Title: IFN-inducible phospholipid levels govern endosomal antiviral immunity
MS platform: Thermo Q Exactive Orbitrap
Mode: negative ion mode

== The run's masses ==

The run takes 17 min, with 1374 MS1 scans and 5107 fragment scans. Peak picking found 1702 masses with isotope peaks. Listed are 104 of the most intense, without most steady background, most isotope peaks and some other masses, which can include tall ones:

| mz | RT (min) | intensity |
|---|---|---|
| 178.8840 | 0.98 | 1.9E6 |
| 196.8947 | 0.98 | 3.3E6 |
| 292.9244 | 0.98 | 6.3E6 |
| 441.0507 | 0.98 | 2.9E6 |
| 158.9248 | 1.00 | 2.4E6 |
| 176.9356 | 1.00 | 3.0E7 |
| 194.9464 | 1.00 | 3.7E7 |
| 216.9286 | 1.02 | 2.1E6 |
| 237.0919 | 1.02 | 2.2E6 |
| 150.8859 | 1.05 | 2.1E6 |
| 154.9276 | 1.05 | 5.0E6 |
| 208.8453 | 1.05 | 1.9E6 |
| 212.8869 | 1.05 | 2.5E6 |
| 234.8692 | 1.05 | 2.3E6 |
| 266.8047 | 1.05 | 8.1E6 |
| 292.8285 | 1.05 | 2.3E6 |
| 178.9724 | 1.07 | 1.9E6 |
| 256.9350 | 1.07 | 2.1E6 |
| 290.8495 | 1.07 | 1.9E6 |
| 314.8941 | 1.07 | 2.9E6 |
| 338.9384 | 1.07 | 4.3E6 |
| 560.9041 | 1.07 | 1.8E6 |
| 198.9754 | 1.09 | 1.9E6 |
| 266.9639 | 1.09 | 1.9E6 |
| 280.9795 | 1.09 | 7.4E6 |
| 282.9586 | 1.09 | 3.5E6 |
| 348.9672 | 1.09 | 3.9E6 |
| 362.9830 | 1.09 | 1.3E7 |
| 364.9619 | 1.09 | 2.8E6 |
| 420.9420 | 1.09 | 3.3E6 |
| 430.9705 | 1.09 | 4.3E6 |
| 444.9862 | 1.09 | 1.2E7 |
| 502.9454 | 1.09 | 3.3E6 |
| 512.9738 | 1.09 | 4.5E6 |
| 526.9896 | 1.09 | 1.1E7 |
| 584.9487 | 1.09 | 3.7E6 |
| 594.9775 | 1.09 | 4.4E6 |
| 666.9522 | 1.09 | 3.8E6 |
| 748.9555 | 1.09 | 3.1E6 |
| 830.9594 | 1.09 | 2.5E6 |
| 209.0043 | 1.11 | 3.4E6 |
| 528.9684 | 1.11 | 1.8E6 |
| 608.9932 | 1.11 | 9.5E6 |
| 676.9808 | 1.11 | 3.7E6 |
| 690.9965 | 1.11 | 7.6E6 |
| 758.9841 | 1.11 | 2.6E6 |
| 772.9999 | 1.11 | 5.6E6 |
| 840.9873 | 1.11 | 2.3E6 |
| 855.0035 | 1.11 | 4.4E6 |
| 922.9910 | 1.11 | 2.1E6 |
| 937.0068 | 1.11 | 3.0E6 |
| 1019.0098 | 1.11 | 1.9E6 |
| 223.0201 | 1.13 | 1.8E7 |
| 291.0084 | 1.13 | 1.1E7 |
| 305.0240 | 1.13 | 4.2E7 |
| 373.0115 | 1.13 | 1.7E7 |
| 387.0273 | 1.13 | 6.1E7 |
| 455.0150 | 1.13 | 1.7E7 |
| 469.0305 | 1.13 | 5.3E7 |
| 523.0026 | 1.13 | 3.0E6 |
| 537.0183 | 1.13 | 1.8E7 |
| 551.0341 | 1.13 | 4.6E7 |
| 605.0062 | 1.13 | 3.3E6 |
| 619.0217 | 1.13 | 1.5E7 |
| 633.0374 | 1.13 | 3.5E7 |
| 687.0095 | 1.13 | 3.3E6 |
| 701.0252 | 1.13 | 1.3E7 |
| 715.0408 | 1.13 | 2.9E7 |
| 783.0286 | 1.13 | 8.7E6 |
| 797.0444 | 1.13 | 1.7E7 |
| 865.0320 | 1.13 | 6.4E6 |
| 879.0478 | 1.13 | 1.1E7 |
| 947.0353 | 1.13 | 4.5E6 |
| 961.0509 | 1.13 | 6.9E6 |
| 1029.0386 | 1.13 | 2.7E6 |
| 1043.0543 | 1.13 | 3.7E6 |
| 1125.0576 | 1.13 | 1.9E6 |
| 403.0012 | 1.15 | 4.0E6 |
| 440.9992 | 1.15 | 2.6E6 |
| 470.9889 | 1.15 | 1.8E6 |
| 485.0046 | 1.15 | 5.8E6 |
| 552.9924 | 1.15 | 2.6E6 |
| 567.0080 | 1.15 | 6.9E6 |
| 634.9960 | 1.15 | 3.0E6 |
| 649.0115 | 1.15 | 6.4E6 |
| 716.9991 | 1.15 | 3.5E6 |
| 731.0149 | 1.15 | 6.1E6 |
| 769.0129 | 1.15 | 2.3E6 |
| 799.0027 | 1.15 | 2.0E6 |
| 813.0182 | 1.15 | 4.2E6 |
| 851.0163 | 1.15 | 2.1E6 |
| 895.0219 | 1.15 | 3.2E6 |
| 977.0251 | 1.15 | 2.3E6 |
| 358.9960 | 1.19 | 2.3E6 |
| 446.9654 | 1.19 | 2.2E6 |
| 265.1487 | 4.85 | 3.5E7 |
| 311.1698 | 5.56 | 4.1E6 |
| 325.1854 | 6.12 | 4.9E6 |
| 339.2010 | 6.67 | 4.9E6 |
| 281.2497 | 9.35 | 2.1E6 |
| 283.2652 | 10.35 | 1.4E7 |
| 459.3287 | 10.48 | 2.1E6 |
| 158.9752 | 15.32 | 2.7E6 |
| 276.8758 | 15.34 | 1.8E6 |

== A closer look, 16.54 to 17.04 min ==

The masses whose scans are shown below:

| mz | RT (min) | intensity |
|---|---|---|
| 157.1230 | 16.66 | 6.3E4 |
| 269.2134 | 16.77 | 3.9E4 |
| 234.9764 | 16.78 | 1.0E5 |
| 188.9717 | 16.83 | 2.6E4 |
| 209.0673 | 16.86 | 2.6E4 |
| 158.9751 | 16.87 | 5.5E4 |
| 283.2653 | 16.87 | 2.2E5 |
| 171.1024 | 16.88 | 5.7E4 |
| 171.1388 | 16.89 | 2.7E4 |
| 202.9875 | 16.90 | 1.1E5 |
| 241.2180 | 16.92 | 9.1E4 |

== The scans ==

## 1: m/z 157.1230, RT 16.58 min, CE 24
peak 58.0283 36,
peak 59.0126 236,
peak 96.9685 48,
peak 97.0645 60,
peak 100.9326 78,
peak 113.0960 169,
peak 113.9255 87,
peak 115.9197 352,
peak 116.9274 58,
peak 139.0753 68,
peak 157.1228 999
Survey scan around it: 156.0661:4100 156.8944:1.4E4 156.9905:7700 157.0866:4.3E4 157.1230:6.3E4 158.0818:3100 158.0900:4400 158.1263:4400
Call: Best ion formula, uncertain: C9H17O2-. A better scan would help confirm this. The spectrum may be mixed.

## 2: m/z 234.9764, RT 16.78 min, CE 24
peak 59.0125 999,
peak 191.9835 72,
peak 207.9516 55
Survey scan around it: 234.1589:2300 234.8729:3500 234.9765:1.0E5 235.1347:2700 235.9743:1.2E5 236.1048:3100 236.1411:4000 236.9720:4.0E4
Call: Formula candidates: C6H4ClN2O6- 0.69. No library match.

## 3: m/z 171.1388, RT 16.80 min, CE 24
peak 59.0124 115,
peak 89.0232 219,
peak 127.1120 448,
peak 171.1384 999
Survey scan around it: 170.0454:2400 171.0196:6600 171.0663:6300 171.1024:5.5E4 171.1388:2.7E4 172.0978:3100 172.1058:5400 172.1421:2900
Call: Likely formula C10H20O2 ([M-H]-, ion C10H19O2-). A better scan would help confirm this. Estimated probability 0.73. The spectrum may be mixed.
Annotated peaks: 127.1120: C8H15O- | 171.1384: precursor
Possible structures for C10H20O2 [M-H]- (probability): 2-ethyl-4,4-dimethylhexanoic acid, CCC(CC(C)(C)CC)C(=O)O 0.10 | 4-methyl-2-(propan-2-yl)hexanoic acid, CCC(C)CC(C(=O)O)C(C)C 0.03 | other 0.87

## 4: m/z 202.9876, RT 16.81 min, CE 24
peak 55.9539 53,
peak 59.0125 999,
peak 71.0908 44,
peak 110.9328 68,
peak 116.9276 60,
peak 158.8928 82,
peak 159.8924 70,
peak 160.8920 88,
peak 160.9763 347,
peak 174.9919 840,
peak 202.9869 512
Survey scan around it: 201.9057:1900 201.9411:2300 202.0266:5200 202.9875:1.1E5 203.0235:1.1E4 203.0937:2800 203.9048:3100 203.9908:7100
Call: Losses from the precursor: CO to 174.9919, C2H2O to 160.9763. Formula candidates: C3H9O6P2- 0.64. Top candidate: [M-H]- of C3H10O6P2. Under C3H9O6P2-: assigned ions: 174.9919 C2H9O5P2-, 160.9763 CH7O5P2-, 59.0125 C2H3O2-. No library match.

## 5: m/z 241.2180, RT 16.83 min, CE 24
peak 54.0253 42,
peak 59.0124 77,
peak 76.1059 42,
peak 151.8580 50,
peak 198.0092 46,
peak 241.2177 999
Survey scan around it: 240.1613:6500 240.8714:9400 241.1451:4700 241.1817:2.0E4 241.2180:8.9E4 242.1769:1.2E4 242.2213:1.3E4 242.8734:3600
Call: Best ion formula, uncertain: C15H29O2-. A better scan would help confirm this.

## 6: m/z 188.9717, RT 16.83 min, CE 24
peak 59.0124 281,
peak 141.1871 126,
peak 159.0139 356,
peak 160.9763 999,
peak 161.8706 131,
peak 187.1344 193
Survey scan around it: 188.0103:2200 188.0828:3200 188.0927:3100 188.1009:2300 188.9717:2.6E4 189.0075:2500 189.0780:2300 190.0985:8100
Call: Losses from the precursor: CO to 160.9763. Formula: undetermined. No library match.

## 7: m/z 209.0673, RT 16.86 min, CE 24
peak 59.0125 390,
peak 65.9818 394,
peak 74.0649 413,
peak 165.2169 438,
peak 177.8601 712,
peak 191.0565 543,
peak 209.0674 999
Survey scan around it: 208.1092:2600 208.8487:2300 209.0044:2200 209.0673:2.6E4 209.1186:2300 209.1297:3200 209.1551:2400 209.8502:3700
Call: Reads as inorganic or metal-containing ion. A better scan would help confirm this. Estimated probability 0.78.

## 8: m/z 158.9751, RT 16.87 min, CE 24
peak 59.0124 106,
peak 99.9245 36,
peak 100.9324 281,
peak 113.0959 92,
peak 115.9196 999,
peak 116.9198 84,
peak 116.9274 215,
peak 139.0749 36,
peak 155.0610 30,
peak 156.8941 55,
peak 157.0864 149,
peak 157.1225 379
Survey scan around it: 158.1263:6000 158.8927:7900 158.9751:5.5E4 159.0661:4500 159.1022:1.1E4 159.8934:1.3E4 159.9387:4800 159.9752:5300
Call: Reads as inorganic or metal-containing ion. Estimated probability 0.80.

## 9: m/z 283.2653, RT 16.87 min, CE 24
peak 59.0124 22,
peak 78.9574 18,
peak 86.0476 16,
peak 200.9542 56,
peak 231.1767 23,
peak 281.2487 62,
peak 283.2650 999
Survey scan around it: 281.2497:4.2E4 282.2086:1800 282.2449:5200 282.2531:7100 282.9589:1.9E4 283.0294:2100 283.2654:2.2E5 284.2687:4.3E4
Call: Likely formula C18H36O2 ([M-H]-, ion C18H35O2-).

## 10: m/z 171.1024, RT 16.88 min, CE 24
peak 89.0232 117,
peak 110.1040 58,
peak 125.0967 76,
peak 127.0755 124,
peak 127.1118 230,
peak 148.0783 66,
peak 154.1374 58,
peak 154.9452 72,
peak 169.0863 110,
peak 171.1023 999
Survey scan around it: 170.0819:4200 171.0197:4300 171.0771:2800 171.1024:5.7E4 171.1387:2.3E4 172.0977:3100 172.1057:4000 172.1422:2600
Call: Best ion formula, uncertain: C9H15O3-. A better scan would help confirm this. Estimated probability 0.89.
Annotated peaks: 89.0232: C3H5O3- | 125.0967: C8H13O- | 127.0755: C7H11O2- | 127.1118: C8H15O- | 171.1023: precursor

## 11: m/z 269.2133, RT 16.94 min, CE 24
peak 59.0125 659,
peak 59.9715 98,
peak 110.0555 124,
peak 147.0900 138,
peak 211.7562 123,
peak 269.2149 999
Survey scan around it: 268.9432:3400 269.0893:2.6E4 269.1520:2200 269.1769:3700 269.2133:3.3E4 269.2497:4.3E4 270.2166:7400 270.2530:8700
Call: Best ion formula, uncertain: C16H29O3-. A better scan would help confirm this. Estimated probability 0.73. The spectrum may be mixed.
Annotated peaks: 59.0125: C2H3O2- | 269.2149: precursor

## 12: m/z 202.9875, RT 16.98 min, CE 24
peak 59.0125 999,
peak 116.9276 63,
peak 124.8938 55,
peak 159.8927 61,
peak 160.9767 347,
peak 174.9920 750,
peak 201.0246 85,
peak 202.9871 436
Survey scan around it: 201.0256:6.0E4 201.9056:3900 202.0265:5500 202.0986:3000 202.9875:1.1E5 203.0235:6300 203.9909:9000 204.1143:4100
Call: Losses from the precursor: CO to 174.9920, C2H2O to 160.9767. Formula candidates: C3H9O6P2- 0.58. Top candidate: [M-H]- of C3H10O6P2. Under C3H9O6P2-: assigned ions: 174.9920 C2H9O5P2-, 160.9767 CH7O5P2-, 59.0125 C2H3O2-. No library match.

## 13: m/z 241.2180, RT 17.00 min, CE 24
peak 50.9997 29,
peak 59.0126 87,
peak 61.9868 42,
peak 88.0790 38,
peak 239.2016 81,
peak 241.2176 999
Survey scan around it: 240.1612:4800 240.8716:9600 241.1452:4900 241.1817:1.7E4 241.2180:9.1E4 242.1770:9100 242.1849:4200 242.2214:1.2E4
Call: Best ion formula, uncertain: C15H29O2-.

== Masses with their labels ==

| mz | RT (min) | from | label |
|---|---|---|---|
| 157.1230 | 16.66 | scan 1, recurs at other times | tentatively C9H17O2- (the spectrum may be mixed) (perhaps background, or a peak's tail) |
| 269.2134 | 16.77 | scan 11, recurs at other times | tentatively C16H29O3- (the spectrum may be mixed) (perhaps background, or a peak's tail) |
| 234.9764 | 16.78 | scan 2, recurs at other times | not assigned (perhaps background, or a peak's tail) |
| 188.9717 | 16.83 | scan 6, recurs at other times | not assigned (perhaps background, or a peak's tail) |
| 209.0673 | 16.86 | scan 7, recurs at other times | probably an inorganic or metal-containing ion (perhaps background, or a peak's tail) |
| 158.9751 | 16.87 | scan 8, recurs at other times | probably an inorganic or metal-containing ion (perhaps background, or a peak's tail) |
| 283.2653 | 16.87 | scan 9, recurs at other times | probably C18H36O2 [M-H]- (perhaps background, or a peak's tail) |
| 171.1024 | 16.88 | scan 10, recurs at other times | tentatively C9H15O3- (perhaps background, or a peak's tail) |
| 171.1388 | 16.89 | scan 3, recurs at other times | probably C10H20O2 [M-H]- (the spectrum may be mixed) (perhaps background, or a peak's tail) |
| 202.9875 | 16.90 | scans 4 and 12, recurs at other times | not assigned (perhaps background, or a peak's tail) |
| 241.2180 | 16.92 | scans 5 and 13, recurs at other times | tentatively C15H29O2- (perhaps background, or a peak's tail) |